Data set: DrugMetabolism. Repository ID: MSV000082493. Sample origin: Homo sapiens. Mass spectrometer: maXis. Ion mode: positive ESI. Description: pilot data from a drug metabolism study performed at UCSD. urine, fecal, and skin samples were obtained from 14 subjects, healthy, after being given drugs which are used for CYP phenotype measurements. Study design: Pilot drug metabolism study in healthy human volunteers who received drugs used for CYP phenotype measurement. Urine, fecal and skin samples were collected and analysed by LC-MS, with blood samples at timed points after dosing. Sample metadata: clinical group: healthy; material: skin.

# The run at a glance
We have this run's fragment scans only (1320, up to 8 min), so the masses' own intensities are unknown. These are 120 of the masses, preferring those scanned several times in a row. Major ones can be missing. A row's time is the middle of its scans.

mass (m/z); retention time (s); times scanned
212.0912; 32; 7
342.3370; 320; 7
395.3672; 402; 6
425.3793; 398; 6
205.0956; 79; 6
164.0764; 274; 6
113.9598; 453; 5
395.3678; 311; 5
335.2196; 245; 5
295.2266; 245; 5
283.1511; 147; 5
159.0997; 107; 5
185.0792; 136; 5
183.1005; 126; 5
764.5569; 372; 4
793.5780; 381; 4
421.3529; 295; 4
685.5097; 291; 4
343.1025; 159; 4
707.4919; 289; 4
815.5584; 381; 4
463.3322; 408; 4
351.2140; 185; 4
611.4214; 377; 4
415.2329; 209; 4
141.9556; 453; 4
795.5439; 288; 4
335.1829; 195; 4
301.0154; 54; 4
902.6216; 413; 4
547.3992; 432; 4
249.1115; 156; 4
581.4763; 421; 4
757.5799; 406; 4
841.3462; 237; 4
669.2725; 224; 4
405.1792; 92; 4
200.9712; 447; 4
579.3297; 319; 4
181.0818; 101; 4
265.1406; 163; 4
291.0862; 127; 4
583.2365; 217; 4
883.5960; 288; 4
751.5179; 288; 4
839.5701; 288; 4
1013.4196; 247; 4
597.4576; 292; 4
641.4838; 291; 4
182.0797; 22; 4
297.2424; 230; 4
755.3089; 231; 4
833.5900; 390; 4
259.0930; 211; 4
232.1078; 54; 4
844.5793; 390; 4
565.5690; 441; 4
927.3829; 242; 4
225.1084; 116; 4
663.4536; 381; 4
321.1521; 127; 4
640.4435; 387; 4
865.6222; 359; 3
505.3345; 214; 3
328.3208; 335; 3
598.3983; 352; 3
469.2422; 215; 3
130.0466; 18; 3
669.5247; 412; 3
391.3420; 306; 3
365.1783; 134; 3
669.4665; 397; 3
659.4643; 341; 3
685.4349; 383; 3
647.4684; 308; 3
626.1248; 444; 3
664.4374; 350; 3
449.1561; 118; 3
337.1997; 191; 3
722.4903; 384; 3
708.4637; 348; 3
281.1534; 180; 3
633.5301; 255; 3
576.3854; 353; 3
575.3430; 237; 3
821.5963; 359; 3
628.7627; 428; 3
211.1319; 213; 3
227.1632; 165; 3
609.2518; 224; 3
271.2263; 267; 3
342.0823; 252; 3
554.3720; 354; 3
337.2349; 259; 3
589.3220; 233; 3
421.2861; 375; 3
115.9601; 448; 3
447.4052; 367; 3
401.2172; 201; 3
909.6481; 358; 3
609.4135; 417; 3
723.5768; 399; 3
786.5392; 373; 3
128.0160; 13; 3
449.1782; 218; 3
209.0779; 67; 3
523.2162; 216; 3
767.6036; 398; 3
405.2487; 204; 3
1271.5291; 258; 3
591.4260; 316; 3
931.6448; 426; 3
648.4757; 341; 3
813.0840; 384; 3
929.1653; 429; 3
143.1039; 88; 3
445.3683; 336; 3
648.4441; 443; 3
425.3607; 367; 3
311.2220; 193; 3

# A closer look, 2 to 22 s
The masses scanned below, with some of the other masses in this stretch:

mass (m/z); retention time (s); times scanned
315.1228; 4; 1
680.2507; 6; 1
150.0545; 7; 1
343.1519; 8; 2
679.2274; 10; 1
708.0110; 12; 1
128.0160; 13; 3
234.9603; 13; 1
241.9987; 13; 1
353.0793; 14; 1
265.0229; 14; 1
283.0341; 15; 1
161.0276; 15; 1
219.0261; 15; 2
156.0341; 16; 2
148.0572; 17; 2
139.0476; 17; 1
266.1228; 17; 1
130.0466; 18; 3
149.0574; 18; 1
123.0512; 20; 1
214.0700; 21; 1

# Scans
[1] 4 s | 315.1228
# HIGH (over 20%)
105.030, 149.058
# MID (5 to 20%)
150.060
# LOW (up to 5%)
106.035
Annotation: Likely Diethylene glycol dibenzoate, O=C(OCCOCCOC(=O)c1ccccc1)c1ccccc1 (C18H18O5, [M+H]+). A better scan would help confirm this. Estimated probability 0.83.
Assigned peaks:
149.058 C9H9O2+ (*CCOC(=O)c1ccccc1)
Possible structures for C18H18O5 [M+H]+ (probability):
Diethylene glycol dibenzoate, O=C(OCCOCCOC(=O)c1ccccc1)c1ccccc1, p=0.83
not listed, p=0.17

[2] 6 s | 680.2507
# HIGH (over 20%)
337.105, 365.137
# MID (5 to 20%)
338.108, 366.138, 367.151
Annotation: Ranked ion formulas (unconfirmed): C39H38NO10+ 0.12.

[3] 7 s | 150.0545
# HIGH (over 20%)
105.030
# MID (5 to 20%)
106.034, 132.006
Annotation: Ion formula probably C8H8NO2+. A better scan would help confirm this.

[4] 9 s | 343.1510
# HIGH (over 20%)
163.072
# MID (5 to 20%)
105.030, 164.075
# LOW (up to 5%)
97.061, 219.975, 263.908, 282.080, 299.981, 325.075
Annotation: The ion is C20H23O5+. A better scan would help confirm this. Much of the strong signal is not assigned to this ion.

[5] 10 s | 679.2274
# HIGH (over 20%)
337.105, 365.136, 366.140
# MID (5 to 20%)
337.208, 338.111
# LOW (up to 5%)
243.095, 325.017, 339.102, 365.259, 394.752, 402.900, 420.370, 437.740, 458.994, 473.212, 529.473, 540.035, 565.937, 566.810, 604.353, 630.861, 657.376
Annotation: Ranked ion formulas (unconfirmed): C26H39N4O17+ 0.09.

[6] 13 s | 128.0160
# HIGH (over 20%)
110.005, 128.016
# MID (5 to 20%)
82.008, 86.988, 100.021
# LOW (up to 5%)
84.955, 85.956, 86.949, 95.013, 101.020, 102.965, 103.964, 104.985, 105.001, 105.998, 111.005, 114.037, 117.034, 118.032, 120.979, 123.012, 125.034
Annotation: Tentatively Pyrithione, On1ccccc1=S (C5H5NOS, [M+H]+).

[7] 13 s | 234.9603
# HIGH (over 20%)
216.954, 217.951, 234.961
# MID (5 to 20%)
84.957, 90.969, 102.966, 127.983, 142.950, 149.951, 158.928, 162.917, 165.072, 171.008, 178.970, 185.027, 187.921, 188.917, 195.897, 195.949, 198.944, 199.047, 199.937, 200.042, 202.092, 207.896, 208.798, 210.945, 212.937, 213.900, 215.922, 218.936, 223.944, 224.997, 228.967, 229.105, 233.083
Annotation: Ion formula probably C7H8BrO4+. A better scan would help confirm this.

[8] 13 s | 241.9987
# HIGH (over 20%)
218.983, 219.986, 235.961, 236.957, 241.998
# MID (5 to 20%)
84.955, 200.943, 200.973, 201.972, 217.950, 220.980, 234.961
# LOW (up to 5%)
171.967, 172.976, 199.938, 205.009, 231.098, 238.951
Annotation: Reads as inorganic or metal-containing ion. Estimated probability 0.80.

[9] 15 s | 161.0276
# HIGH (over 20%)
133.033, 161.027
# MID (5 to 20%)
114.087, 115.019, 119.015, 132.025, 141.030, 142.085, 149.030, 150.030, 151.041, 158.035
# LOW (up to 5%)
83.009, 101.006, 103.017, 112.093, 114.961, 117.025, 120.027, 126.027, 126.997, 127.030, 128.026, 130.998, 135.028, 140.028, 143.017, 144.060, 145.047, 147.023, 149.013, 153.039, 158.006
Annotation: Neutral losses: H2O to 143.017, CO to 133.033, C2H2O to 119.015, C2H4O2 to 101.006.

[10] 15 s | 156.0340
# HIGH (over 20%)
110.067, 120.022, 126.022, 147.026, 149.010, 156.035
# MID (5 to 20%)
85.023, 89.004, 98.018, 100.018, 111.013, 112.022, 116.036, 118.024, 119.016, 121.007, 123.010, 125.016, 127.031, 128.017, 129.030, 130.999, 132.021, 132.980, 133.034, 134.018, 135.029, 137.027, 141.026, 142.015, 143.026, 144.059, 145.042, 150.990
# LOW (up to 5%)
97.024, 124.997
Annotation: Ion formula probably C5H12Cl2N+.

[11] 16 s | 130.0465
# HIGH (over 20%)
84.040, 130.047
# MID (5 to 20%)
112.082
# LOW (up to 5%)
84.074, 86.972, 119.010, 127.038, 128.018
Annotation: The ion is C3H9NNaO3+. A better scan would help confirm this.

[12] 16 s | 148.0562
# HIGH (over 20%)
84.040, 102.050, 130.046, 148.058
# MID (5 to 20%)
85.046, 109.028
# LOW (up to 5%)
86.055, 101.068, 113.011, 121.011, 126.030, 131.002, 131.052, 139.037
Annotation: Ion formula probably C3H11NNaO4+. This ion alone may not settle the call. Estimated probability 0.67.
Assigned peaks:
148.058 C3H11NNaO4+ precursor
130.046 C3H9NNaO3+ (loss of H2O)

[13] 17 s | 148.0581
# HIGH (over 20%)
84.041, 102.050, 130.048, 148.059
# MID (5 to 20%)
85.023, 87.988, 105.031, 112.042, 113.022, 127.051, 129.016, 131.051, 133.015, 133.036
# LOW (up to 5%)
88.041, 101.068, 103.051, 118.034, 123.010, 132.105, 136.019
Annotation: Ion formula probably C3H11NNaO4+. This ion alone may not settle the call. Estimated probability 0.88.
Assigned peaks:
130.048 C3H9NNaO3+ (loss of H2O)
84.041 C2H7NNaO+ (loss of CH2O2 + H2O)

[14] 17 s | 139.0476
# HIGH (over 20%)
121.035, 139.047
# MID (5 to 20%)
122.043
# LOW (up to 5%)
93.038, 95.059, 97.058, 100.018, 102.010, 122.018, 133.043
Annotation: The ion is C4H8N2NaO2+. A better scan would help confirm this. Estimated probability 0.97.
Assigned peaks:
139.047 C4H8N2NaO2+ precursor
121.035 C4H6N2NaO+ (loss of H2O)

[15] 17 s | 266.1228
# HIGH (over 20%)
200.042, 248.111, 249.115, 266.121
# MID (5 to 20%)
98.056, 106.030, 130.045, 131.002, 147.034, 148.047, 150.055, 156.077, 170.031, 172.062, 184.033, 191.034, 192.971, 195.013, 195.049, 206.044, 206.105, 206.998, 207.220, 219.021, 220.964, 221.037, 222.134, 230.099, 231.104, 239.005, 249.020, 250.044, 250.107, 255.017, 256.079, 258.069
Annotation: C10H20NO7+; most likely C10H19NO7 as [M+H]+. No structure assigned. A better scan would help confirm this. Estimated probability 0.72.
Assigned peaks:
266.121 C10H20NO7+ precursor
248.111 C10H18NO6+ (loss of H2O)
230.099 C10H16NO5+ (loss of 2 H2O)
222.134 C9H20NO5+ (loss of CO2)
195.049 C6H11O7+ (loss of C4H9N)
150.055 C8H8NO2+
106.030 C6H4NO+

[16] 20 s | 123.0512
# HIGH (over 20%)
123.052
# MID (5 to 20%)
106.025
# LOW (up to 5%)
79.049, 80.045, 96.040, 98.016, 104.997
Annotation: Ion formula probably CH7N4O3+. Estimated probability 0.85.
Possible structures for CH3N3O3 [M+NH4]+ (probability):
Nitrourea, NC(=O)N[N+](=O)[O-], p=0.18
not listed, p=0.82

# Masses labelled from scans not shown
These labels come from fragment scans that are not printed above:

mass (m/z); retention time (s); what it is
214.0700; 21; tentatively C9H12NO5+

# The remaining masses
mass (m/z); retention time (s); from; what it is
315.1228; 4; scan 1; likely Diethylene glycol dibenzoate, C18H18O5 [M+H]+, usually a lab contaminant
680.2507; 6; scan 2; not assigned
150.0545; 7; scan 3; tentatively C8H8NO2+
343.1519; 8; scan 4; probably C20H23O5+ (the spectrum may be mixed)
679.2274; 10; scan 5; not assigned
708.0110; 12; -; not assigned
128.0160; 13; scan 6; tentatively Pyrithione, C5H5NOS [M+H]+
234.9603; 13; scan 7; tentatively C7H8BrO4+
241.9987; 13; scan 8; probably an inorganic or metal-containing ion
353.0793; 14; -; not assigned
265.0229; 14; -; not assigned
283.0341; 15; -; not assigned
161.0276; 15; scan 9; not assigned
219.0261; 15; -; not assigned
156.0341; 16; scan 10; tentatively C5H12Cl2N+
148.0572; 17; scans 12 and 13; tentatively C3H11NNaO4+
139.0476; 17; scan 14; probably C4H8N2NaO2+
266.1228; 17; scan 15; probably C10H19NO7 [M+H]+
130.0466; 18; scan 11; probably C3H9NNaO3+
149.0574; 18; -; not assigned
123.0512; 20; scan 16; tentatively CH7N4O3+